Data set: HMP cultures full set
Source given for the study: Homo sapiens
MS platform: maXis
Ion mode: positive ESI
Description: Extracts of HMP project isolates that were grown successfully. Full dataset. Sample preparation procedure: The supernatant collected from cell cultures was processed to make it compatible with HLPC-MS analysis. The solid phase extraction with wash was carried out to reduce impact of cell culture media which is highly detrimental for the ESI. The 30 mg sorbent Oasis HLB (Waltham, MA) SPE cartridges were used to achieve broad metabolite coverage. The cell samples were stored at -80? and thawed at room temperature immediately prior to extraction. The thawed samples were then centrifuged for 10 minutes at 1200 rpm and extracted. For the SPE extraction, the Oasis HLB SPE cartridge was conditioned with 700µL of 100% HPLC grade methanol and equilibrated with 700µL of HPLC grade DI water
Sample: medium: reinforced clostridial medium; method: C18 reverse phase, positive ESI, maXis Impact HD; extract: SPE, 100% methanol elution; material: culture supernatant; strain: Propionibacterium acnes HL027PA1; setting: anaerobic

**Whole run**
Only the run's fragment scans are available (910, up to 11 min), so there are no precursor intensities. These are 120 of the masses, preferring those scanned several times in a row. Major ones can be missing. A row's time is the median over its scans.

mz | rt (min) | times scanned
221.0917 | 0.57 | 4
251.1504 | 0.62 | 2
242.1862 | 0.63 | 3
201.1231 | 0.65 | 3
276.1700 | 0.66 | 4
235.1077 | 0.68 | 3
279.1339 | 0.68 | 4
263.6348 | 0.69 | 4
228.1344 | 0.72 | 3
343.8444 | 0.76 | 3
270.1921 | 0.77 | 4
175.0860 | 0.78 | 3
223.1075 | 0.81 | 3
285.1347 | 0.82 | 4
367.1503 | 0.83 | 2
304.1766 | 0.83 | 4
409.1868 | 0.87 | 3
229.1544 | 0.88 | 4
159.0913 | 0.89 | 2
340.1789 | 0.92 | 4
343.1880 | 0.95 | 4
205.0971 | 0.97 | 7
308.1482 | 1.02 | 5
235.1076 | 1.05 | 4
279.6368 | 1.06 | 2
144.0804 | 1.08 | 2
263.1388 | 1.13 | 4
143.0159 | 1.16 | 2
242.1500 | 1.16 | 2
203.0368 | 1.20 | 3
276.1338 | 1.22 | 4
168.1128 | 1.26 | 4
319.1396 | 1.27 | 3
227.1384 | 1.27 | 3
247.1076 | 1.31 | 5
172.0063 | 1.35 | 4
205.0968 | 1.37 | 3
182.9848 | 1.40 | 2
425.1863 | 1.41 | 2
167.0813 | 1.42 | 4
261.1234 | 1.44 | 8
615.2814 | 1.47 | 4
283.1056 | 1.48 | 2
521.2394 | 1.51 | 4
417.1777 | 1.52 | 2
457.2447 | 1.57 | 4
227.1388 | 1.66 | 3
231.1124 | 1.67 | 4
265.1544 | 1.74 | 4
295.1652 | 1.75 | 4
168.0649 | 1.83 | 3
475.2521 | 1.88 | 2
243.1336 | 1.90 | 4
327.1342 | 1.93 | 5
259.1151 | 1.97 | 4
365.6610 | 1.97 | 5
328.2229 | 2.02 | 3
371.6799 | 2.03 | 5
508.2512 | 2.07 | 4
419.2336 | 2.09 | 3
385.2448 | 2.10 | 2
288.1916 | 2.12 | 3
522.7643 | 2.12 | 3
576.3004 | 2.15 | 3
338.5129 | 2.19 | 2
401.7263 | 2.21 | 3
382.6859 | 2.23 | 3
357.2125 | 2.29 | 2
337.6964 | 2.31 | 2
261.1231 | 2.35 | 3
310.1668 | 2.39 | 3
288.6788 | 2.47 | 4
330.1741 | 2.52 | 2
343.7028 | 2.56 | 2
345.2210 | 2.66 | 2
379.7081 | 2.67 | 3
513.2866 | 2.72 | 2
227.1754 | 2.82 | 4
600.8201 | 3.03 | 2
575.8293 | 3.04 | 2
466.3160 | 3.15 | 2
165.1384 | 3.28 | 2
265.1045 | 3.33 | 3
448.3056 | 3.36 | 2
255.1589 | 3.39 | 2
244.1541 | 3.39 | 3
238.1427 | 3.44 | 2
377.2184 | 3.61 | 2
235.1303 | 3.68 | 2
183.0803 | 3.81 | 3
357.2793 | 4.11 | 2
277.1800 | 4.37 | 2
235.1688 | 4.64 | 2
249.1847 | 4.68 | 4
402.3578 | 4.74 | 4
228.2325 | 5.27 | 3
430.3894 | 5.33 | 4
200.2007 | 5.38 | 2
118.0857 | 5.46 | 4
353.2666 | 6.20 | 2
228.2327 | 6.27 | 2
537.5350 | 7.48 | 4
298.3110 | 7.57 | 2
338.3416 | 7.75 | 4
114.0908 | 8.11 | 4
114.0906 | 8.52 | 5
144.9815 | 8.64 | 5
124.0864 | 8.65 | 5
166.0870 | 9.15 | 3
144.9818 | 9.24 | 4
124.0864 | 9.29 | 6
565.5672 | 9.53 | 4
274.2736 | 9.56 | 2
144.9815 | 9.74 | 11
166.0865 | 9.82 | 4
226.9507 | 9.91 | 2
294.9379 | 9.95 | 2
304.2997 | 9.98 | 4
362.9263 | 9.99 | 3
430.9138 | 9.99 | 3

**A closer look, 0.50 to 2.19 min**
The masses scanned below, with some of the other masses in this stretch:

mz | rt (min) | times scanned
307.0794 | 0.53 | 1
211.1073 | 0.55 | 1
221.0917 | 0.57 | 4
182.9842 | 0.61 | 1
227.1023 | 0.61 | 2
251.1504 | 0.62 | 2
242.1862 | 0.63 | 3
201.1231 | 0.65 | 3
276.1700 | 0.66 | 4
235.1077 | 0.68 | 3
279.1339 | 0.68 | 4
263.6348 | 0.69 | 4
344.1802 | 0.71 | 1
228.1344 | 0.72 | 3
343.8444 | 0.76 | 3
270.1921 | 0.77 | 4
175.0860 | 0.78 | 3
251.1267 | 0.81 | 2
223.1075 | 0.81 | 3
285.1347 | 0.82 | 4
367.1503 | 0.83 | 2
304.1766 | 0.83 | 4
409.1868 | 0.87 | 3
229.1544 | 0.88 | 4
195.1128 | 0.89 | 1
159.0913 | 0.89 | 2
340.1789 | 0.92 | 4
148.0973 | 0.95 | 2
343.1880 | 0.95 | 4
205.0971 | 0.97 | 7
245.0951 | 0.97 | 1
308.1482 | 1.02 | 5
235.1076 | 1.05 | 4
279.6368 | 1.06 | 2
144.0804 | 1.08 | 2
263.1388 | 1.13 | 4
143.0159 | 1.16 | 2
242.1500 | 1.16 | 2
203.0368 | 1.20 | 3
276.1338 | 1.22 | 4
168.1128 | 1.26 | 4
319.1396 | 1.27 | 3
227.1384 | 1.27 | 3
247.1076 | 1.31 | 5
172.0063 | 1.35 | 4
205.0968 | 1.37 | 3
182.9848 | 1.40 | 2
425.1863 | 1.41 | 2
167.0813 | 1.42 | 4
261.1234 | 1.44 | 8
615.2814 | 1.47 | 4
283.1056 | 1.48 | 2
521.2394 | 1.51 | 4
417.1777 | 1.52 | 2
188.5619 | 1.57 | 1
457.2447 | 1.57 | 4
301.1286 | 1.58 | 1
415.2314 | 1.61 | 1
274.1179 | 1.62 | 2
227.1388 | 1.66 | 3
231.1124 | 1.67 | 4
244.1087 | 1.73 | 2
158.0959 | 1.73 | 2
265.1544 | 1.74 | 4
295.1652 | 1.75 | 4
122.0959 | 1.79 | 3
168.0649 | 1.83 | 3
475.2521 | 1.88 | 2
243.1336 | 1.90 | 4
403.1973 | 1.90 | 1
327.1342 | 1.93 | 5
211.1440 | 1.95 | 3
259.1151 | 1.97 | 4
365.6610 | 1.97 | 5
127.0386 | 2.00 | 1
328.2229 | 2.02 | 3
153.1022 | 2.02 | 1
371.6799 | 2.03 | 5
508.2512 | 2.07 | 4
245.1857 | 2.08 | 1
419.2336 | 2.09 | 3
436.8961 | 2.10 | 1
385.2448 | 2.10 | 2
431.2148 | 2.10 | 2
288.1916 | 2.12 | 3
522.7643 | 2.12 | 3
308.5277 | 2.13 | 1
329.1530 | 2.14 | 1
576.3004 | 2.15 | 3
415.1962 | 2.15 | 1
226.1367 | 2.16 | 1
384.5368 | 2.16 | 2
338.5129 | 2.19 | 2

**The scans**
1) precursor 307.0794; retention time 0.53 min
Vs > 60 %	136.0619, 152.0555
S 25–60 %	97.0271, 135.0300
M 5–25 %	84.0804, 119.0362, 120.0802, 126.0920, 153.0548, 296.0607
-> Small ions: 153.0548 C8H9O3+, 126.0920 C7H12NO+, 84.0804 C5H10N+.

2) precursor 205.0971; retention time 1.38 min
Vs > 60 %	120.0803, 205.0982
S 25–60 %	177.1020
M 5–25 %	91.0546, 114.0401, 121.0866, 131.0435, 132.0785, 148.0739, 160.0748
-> Composition C11H13N2O2+; not identified further. Possibly formed in the source. Confidence 1.00.
Assigned peaks:
91.0546 C7H7+
160.0748 C10H10NO+
177.1020 C10H13N2O+
205.0982 C11H13N2O2+ (precursor)

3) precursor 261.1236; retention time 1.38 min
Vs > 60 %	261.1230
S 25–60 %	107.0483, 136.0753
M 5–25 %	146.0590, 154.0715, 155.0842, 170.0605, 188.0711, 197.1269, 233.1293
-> [M+H]+ of C14H16N2O3: cyclo(tyrosyl-prolyl), O=C1NC(Cc2ccc(O)cc2)C(=O)N2CCCC12, or an isomer much like it. Confidence 0.93.
Assigned peaks:
107.0483 C7H7O+
136.0753 C8H10NO+
146.0590 C9H8NO+
155.0842 C12H11+
170.0605 C11H8NO+
188.0711 C11H10NO2+
233.1293 C13H17N2O2+
261.1230 C14H17N2O3+ (precursor)

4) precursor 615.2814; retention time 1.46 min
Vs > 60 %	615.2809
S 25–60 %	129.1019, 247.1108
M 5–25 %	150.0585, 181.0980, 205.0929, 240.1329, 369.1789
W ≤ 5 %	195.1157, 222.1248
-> Likely formula C26H42N6O9S ([M+H]+, ion C26H43N6O9S+). Confidence 0.91.
Chance of each structure for C26H42N6O9S [M+H]+:
CSCCC(NC(=O)C1CCCN1C(=O)C(CCC(=O)O)NC(=O)C(CCCCN)NC(=O)C1CCC(=O)N1)C(=O)O (in silico) (23%)
something else (77%)
Assigned peaks:
129.1019 C6H13N2O+
150.0585 C5H12NO2S+
181.0980 C9H13N2O2+
205.0929 C6H13N4O4+
240.1329 C11H18N3O3+
615.2809 C26H43N6O9S+ (precursor)

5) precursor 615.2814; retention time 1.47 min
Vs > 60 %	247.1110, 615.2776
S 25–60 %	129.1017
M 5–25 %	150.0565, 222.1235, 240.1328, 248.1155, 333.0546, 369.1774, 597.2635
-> Likely formula C26H42N6O9S ([M+H]+, ion C26H43N6O9S+). Confidence 0.91. Likely class: Polypeptides.
Chance of each structure for C26H42N6O9S [M+H]+:
CSCCC(NC(=O)C1CCCN1C(=O)C(CCC(=O)O)NC(=O)C(CCCCN)NC(=O)C1CCC(=O)N1)C(=O)O (in silico) (23%)
something else (77%)
Assigned peaks:
129.1017 C6H13N2O+
222.1235 C11H16N3O2+
240.1328 C11H18N3O3+
615.2776 C26H43N6O9S+ (precursor)

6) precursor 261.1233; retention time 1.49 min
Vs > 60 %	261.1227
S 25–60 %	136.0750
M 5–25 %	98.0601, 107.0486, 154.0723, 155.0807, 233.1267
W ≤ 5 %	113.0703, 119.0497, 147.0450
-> [M+H]+ of C14H16N2O3. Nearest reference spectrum cyclo(tyrosyl-prolyl), O=C1C(Cc2ccc(O)cc2)N=C(O)C2CCCN12; the fit is partial, so an isomer is as likely.
Assigned peaks:
98.0601 C5H8NO+
107.0486 C7H7O+
113.0703 C5H9N2O+
119.0497 C8H7O+
136.0750 C8H10NO+
154.0723 C7H10N2O2+•
155.0807 C7H11N2O2+
233.1267 C13H17N2O2+
261.1227 C14H17N2O3+ (precursor)

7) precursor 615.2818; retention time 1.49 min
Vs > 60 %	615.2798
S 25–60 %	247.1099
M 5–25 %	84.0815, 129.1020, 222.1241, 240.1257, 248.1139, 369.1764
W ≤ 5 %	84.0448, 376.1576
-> Likely formula C26H42N6O9S ([M+H]+, ion C26H43N6O9S+). Confidence 0.92.
Chance of each structure for C26H42N6O9S [M+H]+:
CSCCC(NC(=O)C1CCCN1C(=O)C(CCC(=O)O)NC(=O)C(CCCCN)NC(=O)C1CCC(=O)N1)C(=O)O (in silico) (23%)
something else (77%)
Assigned peaks:
84.0448 C4H6NO+
84.0815 C5H10N+
129.1020 C6H13N2O+
222.1241 C11H16N3O2+
615.2798 C26H43N6O9S+ (precursor)

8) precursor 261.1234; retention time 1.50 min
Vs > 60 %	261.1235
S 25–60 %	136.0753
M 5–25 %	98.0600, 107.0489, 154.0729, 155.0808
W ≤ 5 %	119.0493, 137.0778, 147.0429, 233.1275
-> Tentative: cyclo(tyrosyl-prolyl) (C14H16N2O3, [M+H]+), O=C1C(Cc2ccc(O)cc2)N=C(O)C2CCCN12, or a close isomer.
Assigned peaks:
98.0600 C5H8NO+
107.0489 C7H7O+
119.0493 C8H7O+
136.0753 C8H10NO+
147.0429 C9H7O2+
154.0729 C7H10N2O2+•
155.0808 C7H11N2O2+
233.1275 C13H17N2O2+
261.1235 C14H17N2O3+ (precursor)

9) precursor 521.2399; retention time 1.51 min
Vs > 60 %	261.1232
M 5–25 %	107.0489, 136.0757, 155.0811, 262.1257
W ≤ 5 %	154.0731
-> Appears at about the same time as scan 3, and together they fit one molecule, C14H16N2O3, as [M+H]+ there and [2M+H]+ here. The ion is then C28H33N4O6+.
Assigned peaks:
107.0489 C7H7O+
136.0757 C8H10NO+
155.0811 C7H11N2O2+
261.1232 C14H17N2O3+

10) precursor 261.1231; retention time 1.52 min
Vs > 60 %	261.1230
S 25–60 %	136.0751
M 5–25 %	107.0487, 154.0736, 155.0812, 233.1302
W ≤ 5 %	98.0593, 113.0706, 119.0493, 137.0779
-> C14H16N2O3, [M+H]+: cyclo(tyrosyl-prolyl) or an isomer (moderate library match). O=C1C(Cc2ccc(O)cc2)N=C(O)C2CCCN12.
Assigned peaks:
98.0593 C5H8NO+
107.0487 C7H7O+
113.0706 C5H9N2O+
119.0493 C8H7O+
136.0751 C8H10NO+
154.0736 C7H10N2O2+•
155.0812 C7H11N2O2+
261.1230 C14H17N2O3+ (precursor)

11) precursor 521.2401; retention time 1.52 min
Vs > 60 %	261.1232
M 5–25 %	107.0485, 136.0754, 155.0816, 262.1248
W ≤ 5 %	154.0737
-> Appears at about the same time as scan 3, and the two masses fit one molecule, C14H16N2O3, as [M+H]+ there and [2M+H]+ here. That would make the ion C28H33N4O6+.
Assigned peaks:
107.0485 C7H7O+
136.0754 C8H10NO+
155.0816 C7H11N2O2+
261.1232 C14H17N2O3+

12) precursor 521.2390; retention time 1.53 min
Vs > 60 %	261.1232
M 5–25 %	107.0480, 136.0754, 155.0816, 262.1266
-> Appears at about the same time as scan 3, and the two masses fit one molecule, C14H16N2O3, as [M+H]+ there and [2M+H]+ here. So this ion is probably C28H33N4O6+.
Assigned peaks:
107.0480 C7H7O+
136.0754 C8H10NO+
155.0816 C7H11N2O2+
261.1232 C14H17N2O3+

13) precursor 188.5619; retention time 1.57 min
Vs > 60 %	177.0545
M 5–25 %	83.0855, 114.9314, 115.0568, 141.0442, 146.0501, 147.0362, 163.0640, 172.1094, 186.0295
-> Unassigned.

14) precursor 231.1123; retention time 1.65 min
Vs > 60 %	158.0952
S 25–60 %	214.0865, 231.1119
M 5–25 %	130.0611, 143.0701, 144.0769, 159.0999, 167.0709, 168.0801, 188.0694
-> C13H14N2O2, [M+H]+: Tetrahydroharman-3-carboxylic acid or an isomer (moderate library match). CC1NC(C(=O)O)Cc2c1[nH]c1ccccc21.
Assigned peaks:
158.0952 C11H12N+
168.0801 C12H10N+
188.0694 C11H10NO2+
214.0865 C13H12NO2+
231.1119 C13H15N2O2+ (precursor)

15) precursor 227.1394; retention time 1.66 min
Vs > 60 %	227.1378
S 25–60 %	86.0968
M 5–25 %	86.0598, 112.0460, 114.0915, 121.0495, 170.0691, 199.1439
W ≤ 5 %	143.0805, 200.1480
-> Composition C11H19N2O3+; not identified further. Confidence 0.99.
Chance of each structure for C11H18N2O3 [M+H]+:
cyclo(L-Leu-L-4-Hyp), CC(C)CC1NC(=O)C2CC(O)CN2C1=O (31%)
something else (69%)
Assigned peaks:
86.0598 C4H8NO+
86.0968 C5H12N+
114.0915 C6H12NO+
143.0805 C6H11N2O2+
170.0691 C7H10N2O3+•
199.1439 C10H19N2O2+
227.1378 C11H19N2O3+ (precursor)

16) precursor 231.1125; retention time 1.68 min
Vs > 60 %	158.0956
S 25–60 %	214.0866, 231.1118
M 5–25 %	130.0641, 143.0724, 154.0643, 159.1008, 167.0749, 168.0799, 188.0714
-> Neutral formula C13H14N2O2 ([M+H]+); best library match Tetrahydroharman-3-carboxylic acid, SMILES CC1NC(C(=O)O)Cc2c1[nH]c1ccccc21.
Assigned peaks:
130.0641 C9H8N+ indolylmethyl (quinolinium)
143.0724 C10H9N+•
154.0643 C11H8N+
158.0956 C11H12N+
168.0799 C12H10N+
188.0714 C11H10NO2+
214.0866 C13H12NO2+
231.1118 C13H15N2O2+ (precursor)

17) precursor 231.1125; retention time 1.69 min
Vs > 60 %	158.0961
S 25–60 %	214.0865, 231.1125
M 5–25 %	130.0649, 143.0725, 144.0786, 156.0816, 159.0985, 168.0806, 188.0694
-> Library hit: Tetrahydroharman-3-carboxylic acid; C13H14N2O2; [M+H]+; c12ccccc1c1c([nH]2)C(C)NC(C(=O)O)C1.
Assigned peaks:
130.0649 C9H8N+ indolylmethyl (quinolinium)
143.0725 C10H9N+•
158.0961 C11H12N+
168.0806 C12H10N+
188.0694 C11H10NO2+
214.0865 C13H12NO2+
231.1125 C13H15N2O2+ (precursor)

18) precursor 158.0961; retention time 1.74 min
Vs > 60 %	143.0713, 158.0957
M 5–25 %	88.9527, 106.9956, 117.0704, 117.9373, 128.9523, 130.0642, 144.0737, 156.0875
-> Likely formula C11H11N ([M+H]+, ion C11H12N+). Confidence 0.96.
Chance of each structure for C11H11N [M+H]+:
2,6-Dimethylquinoline, Cc1ccc2nc(C)ccc2c1 (21%)
2-ethyl-3-methylideneindole, C=C1C(CC)=Nc2ccccc21 (5%)
3-ethenyl-2-methyl-1H-indole, C=Cc1c(C)[nH]c2ccccc12 (3%)
something else (71%)
Assigned peaks:
117.0704 C9H9+
130.0642 C9H8N+
143.0713 C10H9N+•
158.0957 C11H12N+ (precursor)

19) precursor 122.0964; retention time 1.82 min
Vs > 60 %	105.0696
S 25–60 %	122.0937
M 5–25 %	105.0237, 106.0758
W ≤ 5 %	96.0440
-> Composition C8H12N+; not identified further. Confidence 1.00. Likely class: Benzene and substituted derivatives.
Assigned peaks:
105.0696 C8H9+

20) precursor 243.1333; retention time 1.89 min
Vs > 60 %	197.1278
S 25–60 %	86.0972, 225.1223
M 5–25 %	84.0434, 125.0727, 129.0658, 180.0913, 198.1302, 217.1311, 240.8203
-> Likely formula C11H18N2O4 ([M+H]+, ion C11H19N2O4+). Confidence 0.92. Likely class: Carboxylic acids and derivatives.
Chance of each structure for C11H18N2O4 [M+H]+:
Pyroglutamylleucine, CC(C)CC(NC(=O)C1CCC(=O)N1)C(=O)O (31%)
PyroglutamylIsoleucine, CCC(C)C(NC(=O)C1CCC(=O)N1)C(=O)O (12%)
something else (57%)
Assigned peaks:
84.0434 C4H6NO+
86.0972 C5H12N+
129.0658 C5H9N2O2+
197.1278 C10H17N2O2+
225.1223 C11H17N2O3+

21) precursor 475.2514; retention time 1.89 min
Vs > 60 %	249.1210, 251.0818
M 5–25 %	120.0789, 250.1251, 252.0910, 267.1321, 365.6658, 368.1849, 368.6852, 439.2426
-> Composition C22H36N4NaO6+; not identified further. A better scan would help confirm this. Confidence 0.92.
Assigned peaks:
368.1849 C20H27NNaO4+

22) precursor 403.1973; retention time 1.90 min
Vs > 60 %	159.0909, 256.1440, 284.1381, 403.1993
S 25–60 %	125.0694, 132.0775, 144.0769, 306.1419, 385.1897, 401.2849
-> [M+H]+ of C20H26N4O5; a weak lead is CC(O)C(NC(=O)C(Cc1c[nH]c2ccccc12)NC(=O)C1CCCN1)C(=O)O or something close to it. Confidence 0.60.
Assigned peaks:
125.0694 C6H9N2O+
144.0769 C5H10N3O2+
159.0909 C10H11N2+
256.1440 C15H18N3O+
284.1381 C16H18N3O2+
306.1419 C15H20N3O4+
403.1993 C20H27N4O5+ (precursor)

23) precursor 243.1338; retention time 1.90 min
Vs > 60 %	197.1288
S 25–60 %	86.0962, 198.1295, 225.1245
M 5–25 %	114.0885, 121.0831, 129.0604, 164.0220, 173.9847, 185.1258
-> Likely formula C11H18N2O4 ([M+H]+, ion C11H19N2O4+). Confidence 0.98.
Chance of each structure for C11H18N2O4 [M+H]+:
Pyroglutamylleucine, CC(C)CC(NC(=O)C1CCC(=O)N1)C(=O)O (37%)
PyroglutamylIsoleucine, CCC(C)C(NC(=O)C1CCC(=O)N1)C(=O)O (12%)
something else (51%)
Assigned peaks:
86.0962 C5H12N+
197.1288 C10H17N2O2+
225.1245 C11H17N2O3+

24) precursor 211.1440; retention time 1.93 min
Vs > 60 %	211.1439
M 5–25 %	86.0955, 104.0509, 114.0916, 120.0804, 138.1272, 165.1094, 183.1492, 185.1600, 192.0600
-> [M+H]+ of C11H18N2O2; a weak lead is Cyclo(proline-leucine), CC(C)CC1NC(=O)C2CCCN2C1=O or something close to it.

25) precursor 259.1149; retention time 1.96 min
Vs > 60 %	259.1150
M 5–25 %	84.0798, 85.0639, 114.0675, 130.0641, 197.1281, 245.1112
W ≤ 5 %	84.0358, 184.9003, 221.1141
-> Small ions: 84.0798 C5H10N+. Commonly read as 84.0798 (lysine or pipecolate immonium), though other structures fit.

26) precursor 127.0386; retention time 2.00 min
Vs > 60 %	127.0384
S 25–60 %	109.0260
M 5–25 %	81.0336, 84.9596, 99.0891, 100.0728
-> Composition C6H7O3+; not identified further.

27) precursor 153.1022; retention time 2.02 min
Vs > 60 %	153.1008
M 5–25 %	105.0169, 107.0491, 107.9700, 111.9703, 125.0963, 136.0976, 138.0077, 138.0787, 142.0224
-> Likely formula C8H12N2O ([M+H]+, ion C8H13N2O+).

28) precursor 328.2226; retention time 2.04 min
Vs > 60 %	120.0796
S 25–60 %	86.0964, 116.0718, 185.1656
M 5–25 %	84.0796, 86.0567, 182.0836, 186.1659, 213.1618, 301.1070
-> Likely formula C16H29N3O4 ([M+H]+, ion C16H30N3O4+). A better scan would help confirm this. Confidence 0.78.
Chance of each structure for C16H29N3O4 [M+H]+:
Val-Leu-Pro, CC(C)CC(NC(=O)C(N)C(C)C)C(=O)N1CCCC1C(=O)O (13%)
Ile-Val-Pro, CCC(C)C(N)C(=O)NC(C(=O)N1CCCC1C(=O)O)C(C)C (10%)
Leu-Val-Pro, CC(C)CC(N)C(=O)NC(C(=O)N1CCCC1C(=O)O)C(C)C (10%)
Val-Ile-Pro, CCC(C)C(NC(=O)C(N)C(C)C)C(=O)N1CCCC1C(=O)O (10%)
something else (57%)
Assigned peaks:
84.0796 C5H10N+
86.0964 C5H12N+
185.1656 C10H21N2O+

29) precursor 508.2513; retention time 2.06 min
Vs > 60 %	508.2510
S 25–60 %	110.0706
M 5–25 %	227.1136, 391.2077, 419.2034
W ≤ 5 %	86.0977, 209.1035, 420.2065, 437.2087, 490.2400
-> Likely formula C22H33N7O7 ([M+H]+, ion C22H34N7O7+). Confidence 0.91.
Chance of each structure for C22H33N7O7 [M+H]+:
CCC(C)C(NC(=O)CNC(=O)C1CCC(=O)N1)C(=O)NC(Cc1cnc[nH]1)C(=O)NC(C)C(=O)O (in silico) (21%)
something else (79%)
Assigned peaks:
110.0706 C5H8N3+
209.1035 C9H13N4O2+
391.2077 C18H27N6O4+
419.2034 C19H27N6O5+
490.2400 C22H32N7O6+
508.2510 C22H34N7O7+ (precursor)

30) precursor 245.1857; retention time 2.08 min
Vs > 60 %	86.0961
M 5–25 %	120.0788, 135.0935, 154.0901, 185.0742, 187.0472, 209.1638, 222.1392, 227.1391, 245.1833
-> Tentative composition C12H25N2O3+. Confidence 0.61.
Assigned peaks:
86.0961 C5H12N+
209.1638 C12H21N2O+
245.1833 C12H25N2O3+ (precursor)

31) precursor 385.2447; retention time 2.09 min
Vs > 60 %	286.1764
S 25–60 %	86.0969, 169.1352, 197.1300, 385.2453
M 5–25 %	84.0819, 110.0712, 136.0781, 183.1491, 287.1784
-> Likely formula C18H32N4O5 ([M+H]+, ion C18H33N4O5+). Confidence 0.92.
Chance of each structure for C18H32N4O5 [M+H]+:
CC(C)CC(NC(=O)C1CCCN1C(=O)C(N)C(C)C)C(=O)NCC(=O)O (in silico) (15%)
CCC(C)C(NC(=O)C1CCCN1C(=O)C(N)C(C)C)C(=O)NCC(=O)O (in silico) (4%)
something else (81%)
Assigned peaks:
86.0969 C5H12N+
110.0712 C5H8N3+
183.1491 C10H19N2O+
286.1764 C13H24N3O4+
385.2453 C18H33N4O5+ (precursor)

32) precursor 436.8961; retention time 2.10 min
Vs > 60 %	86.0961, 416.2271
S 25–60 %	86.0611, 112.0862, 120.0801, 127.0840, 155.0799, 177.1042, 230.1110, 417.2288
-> Small ions: 86.0961 C5H12N+. Commonly read as 86.0961 (leucine or isoleucine immonium), though other structures fit.

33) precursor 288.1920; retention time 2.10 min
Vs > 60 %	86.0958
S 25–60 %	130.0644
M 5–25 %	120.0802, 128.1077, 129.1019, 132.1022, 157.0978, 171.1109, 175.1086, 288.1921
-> Likely formula C13H25N3O4 ([M+H]+, ion C13H26N3O4+). Confidence 0.94.
Chance of each structure for C13H25N3O4 [M+H]+:
Gly-Val-Leu, CC(C)CC(NC(=O)C(NC(=O)CN)C(C)C)C(=O)O (10%)
Gly-Leu-Val, CC(C)CC(NC(=O)CN)C(=O)NC(C(=O)O)C(C)C (8%)
Leu-Gly-Val, CC(C)CC(N)C(=O)NCC(=O)NC(C(=O)O)C(C)C (7%)
Gly-Ile-Val, CCC(C)C(NC(=O)CN)C(=O)NC(C(=O)O)C(C)C (6%)
Gly-Val-Ile, CCC(C)C(NC(=O)C(NC(=O)CN)C(C)C)C(=O)O (5%)
something else (64%)
Assigned peaks:
86.0958 C5H12N+
128.1077 C7H14NO+
129.1019 C6H13N2O+
130.0644 C9H8N+
132.1022 C6H14NO2+
157.0978 C7H13N2O2+
175.1086 C10H13N3+•
288.1921 C13H26N3O4+ (precursor)

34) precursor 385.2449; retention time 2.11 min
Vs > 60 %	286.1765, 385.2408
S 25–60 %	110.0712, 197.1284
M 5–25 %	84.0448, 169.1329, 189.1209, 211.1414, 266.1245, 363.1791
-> Likely formula C18H32N4O5 ([M+H]+, ion C18H33N4O5+). Confidence 0.94.
Chance of each structure for C18H32N4O5 [M+H]+:
CC(C)CC(NC(=O)C1CCCN1C(=O)C(N)C(C)C)C(=O)NCC(=O)O (in silico) (15%)
CCC(C)C(NC(=O)C1CCCN1C(=O)C(N)C(C)C)C(=O)NCC(=O)O (in silico) (4%)
something else (81%)
Assigned peaks:
84.0448 C4H6NO+
110.0712 C5H8N3+
169.1329 C9H17N2O+
197.1284 C10H17N2O2+
266.1245 C13H18N2O4+•
286.1765 C13H24N3O4+
385.2408 C18H33N4O5+ (precursor)

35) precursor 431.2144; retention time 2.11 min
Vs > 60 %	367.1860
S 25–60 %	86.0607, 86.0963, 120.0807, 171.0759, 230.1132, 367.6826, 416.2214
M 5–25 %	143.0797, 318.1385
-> Composition C18H31N4O8+; not identified further. A better scan would help confirm this.

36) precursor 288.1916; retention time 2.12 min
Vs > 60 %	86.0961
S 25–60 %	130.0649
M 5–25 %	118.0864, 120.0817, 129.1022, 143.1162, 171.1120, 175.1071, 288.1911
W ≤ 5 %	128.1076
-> Likely formula C13H25N3O4 ([M+H]+, ion C13H26N3O4+). Confidence 0.95.
Chance of each structure for C13H25N3O4 [M+H]+:
Gly-Val-Leu, CC(C)CC(NC(=O)C(NC(=O)CN)C(C)C)C(=O)O (10%)
Gly-Leu-Val, CC(C)CC(NC(=O)CN)C(=O)NC(C(=O)O)C(C)C (8%)
Leu-Gly-Val, CC(C)CC(N)C(=O)NCC(=O)NC(C(=O)O)C(C)C (7%)
Gly-Ile-Val, CCC(C)C(NC(=O)CN)C(=O)NC(C(=O)O)C(C)C (6%)
Gly-Val-Ile, CCC(C)C(NC(=O)C(NC(=O)CN)C(C)C)C(=O)O (5%)
something else (64%)
Assigned peaks:
86.0961 C5H12N+
118.0864 C5H12NO2+
128.1076 C7H14NO+
129.1022 C6H13N2O+
130.0649 C9H8N+
171.1120 C8H15N2O2+
175.1071 C7H15N2O3+
288.1911 C13H26N3O4+ (precursor)

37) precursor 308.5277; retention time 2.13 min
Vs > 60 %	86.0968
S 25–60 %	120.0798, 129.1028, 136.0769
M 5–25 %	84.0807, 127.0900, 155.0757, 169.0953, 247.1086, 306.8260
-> Small ions: 86.0968 C5H12N+, 84.0807 C5H10N+. Commonly read as 86.0968 (leucine or isoleucine immonium), 84.0807 (lysine or pipecolate immonium), though other structures fit.

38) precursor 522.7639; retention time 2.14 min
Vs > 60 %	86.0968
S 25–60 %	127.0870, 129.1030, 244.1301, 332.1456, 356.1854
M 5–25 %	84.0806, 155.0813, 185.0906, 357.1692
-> Small ions: 129.1030 C6H13N2O+, 127.0870 C6H11N2O+, 86.0968 C5H12N+, 84.0806 C5H10N+. Commonly read as 86.0968 (leucine or isoleucine immonium), 84.0806 (lysine or pipecolate immonium), though other structures fit.

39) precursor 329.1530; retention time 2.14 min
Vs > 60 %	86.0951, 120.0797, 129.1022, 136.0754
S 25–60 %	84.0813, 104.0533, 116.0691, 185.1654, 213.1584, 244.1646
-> Tentative composition C15H25N2O4S+. Confidence 0.60.
Assigned peaks:
84.0813 C5H10N+
86.0951 C5H12N+
104.0533 C4H10NS+
116.0691 C5H10NO2+
129.1022 C6H13N2O+
136.0754 C8H10NO+
185.1654 C10H21N2O+
213.1584 C11H21N2O2+

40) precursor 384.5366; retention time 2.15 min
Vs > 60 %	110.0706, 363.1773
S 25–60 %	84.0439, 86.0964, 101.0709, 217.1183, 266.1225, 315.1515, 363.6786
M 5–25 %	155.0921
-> Small ions: 101.0709 C4H9N2O+, 86.0964 C5H12N+, 84.0439 C4H6NO+. Commonly read as 86.0964 (leucine or isoleucine immonium), 84.0439 (glutamate or glutamine fragment), though other structures fit.

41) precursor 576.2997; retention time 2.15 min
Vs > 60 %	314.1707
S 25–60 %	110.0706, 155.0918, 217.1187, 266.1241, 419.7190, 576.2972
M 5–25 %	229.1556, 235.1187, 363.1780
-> Tentative composition C28H42N5O8+. A better scan would help confirm this. Confidence 0.54.
Assigned peaks:
110.0706 C5H8N3+
155.0918 C6H11N4O+
217.1187 C9H17N2O4+
229.1556 C11H21N2O3+
314.1707 C14H24N3O5+
576.2972 C28H42N5O8+ (precursor)

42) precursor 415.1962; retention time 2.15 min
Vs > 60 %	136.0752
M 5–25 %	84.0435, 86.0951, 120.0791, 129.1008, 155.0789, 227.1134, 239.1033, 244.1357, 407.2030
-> Likely formula C21H26N4O5 ([M+H]+, ion C21H27N4O5+). A better scan would help confirm this. Confidence 0.74.
Assigned peaks:
84.0435 C4H6NO+
86.0951 C5H12N+
129.1008 C6H13N2O+
136.0752 C8H10NO+
227.1134 C9H15N4O3+
239.1033 C11H15N2O4+

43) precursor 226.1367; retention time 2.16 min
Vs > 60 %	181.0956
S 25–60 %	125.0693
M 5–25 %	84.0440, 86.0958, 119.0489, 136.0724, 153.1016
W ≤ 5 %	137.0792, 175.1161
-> Small ions: 86.0958 C5H12N+.

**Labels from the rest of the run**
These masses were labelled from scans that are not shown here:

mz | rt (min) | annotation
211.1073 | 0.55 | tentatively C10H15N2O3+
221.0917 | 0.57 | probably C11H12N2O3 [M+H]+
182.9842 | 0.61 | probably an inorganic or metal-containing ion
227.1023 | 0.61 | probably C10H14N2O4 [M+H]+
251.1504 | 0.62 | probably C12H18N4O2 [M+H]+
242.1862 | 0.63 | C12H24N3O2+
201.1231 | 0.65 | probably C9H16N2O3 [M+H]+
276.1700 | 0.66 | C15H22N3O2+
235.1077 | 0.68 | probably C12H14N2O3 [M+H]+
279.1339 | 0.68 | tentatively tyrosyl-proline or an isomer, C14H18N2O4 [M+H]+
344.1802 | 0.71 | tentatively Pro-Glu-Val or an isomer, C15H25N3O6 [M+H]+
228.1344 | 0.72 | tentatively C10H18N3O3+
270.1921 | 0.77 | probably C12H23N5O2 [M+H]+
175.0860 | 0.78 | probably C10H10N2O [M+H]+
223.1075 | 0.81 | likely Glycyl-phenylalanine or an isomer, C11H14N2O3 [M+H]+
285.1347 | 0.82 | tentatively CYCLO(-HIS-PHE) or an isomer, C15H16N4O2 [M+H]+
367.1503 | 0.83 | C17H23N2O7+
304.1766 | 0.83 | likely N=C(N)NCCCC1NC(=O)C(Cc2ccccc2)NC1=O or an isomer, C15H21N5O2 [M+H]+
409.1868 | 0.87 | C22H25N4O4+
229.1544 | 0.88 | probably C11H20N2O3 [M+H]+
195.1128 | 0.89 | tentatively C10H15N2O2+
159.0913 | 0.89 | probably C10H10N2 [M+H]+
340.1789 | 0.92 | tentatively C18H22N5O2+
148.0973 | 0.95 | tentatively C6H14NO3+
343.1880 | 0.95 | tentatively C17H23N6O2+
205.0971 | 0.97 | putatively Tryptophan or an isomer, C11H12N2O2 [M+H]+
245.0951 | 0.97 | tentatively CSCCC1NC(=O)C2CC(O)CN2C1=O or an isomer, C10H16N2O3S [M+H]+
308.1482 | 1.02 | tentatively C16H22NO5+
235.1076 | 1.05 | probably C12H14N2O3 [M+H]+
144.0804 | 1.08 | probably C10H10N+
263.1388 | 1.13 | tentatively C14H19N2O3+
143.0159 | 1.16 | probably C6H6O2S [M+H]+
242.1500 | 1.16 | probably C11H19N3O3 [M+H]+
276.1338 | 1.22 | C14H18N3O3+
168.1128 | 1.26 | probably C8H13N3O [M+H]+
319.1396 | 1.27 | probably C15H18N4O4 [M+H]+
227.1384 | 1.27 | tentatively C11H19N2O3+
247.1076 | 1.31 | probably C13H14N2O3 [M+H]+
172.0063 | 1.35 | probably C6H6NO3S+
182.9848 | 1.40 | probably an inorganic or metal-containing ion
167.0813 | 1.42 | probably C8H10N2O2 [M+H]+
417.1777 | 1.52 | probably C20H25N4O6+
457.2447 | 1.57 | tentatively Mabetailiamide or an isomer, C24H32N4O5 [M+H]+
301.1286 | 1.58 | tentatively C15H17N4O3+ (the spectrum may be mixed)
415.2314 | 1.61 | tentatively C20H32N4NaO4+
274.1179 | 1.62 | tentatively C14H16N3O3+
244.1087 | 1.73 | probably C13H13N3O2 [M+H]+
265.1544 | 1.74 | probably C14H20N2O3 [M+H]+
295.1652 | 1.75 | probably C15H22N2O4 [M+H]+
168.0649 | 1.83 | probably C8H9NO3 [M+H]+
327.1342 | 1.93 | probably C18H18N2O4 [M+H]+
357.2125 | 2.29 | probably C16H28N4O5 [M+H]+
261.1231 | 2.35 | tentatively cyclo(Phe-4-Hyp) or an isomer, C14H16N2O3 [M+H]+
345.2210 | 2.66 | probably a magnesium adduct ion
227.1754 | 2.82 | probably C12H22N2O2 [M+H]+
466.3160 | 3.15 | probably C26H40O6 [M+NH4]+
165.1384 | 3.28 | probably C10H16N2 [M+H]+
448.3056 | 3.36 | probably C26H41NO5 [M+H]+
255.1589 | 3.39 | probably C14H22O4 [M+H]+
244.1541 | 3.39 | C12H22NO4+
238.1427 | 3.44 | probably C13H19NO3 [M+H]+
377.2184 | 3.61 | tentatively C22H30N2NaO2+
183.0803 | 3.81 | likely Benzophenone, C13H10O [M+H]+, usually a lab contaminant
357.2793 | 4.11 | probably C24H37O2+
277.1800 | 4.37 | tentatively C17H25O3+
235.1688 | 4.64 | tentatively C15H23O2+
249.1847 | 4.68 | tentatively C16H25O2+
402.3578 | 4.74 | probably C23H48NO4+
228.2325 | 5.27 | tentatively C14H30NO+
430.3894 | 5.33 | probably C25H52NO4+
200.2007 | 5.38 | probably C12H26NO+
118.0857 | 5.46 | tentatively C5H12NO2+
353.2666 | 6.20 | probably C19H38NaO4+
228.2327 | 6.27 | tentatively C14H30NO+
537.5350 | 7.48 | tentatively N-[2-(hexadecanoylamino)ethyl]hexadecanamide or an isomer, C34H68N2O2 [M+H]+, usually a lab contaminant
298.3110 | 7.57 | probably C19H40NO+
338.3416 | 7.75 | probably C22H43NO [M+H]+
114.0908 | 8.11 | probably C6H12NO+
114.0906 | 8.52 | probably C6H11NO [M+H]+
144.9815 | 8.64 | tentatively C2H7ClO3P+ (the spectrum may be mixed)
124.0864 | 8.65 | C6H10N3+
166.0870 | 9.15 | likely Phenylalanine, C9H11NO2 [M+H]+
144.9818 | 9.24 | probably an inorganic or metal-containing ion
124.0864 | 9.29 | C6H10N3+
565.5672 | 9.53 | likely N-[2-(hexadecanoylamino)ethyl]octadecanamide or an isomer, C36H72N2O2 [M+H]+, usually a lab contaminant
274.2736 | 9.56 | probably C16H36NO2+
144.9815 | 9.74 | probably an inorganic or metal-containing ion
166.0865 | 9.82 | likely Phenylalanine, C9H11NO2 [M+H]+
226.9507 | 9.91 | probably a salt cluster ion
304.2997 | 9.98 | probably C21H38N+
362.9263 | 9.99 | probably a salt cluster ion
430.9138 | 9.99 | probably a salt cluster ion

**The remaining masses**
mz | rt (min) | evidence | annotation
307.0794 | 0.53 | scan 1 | no label
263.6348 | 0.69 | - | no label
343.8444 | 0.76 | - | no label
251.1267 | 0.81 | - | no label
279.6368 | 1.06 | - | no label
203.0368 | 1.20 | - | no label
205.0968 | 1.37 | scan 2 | C11H13N2O2+
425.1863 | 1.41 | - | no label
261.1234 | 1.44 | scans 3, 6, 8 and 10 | cyclo(tyrosyl-prolyl) or an isomer, C14H16N2O3 [M+H]+
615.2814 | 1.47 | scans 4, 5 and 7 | probably C26H42N6O9S [M+H]+
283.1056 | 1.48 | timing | probably [M+Na]+ of the molecule that gives 261.1234 (cyclo(tyrosyl-prolyl) or an isomer)
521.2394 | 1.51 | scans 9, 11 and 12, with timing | probably [2M+H]+ of the molecule that gives 261.1234 (cyclo(tyrosyl-prolyl) or an isomer)
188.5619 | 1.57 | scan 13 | no label
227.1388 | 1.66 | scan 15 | C11H19N2O3+
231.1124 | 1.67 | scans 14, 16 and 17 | putatively Tetrahydroharman-3-carboxylic acid, C13H14N2O2 [M+H]+
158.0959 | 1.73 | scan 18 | probably C11H11N [M+H]+
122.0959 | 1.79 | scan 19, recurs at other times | C8H12N+ (perhaps background, or a peak's tail)
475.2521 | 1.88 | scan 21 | probably C22H36N4NaO6+
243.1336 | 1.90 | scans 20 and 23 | probably C11H18N2O4 [M+H]+
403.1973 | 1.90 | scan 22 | tentatively CC(O)C(NC(=O)C(Cc1c[nH]c2ccccc12)NC(=O)C1CCCN1)C(=O)O or an isomer, C20H26N4O5 [M+H]+
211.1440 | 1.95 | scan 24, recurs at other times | tentatively Cyclo(proline-leucine) or an isomer, C11H18N2O2 [M+H]+ (perhaps background, or a peak's tail)
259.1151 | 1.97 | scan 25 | no label
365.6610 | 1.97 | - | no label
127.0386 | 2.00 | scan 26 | probably C6H7O3+
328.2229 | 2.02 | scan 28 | probably C16H29N3O4 [M+H]+
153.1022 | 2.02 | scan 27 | probably C8H12N2O [M+H]+
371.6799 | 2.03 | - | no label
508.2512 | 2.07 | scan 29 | probably C22H33N7O7 [M+H]+
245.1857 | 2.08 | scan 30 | tentatively C12H25N2O3+
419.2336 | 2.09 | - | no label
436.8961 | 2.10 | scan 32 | no label
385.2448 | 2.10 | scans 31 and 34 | probably C18H32N4O5 [M+H]+
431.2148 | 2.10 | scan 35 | probably C18H31N4O8+
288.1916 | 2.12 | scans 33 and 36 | probably C13H25N3O4 [M+H]+
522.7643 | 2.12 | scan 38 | no label
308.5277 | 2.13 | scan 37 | no label
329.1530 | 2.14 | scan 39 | tentatively C15H25N2O4S+
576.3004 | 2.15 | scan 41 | tentatively C28H42N5O8+
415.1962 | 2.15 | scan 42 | probably C21H26N4O5 [M+H]+
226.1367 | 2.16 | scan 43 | no label
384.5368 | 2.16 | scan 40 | no label
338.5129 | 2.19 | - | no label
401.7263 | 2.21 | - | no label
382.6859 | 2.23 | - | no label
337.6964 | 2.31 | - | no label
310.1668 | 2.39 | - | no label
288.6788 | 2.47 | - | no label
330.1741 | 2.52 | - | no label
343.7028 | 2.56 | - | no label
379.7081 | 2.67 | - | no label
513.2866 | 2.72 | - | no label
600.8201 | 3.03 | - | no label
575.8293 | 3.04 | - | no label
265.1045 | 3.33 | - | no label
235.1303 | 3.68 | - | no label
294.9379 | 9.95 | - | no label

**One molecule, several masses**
- At 1.44 min, 3 masses probably come from one molecule, cyclo(tyrosyl-prolyl) or an isomer (C14H16N2O3): 261.1234 [M+H]+, 283.1056 [M+Na]+ and 521.2394 [2M+H]+.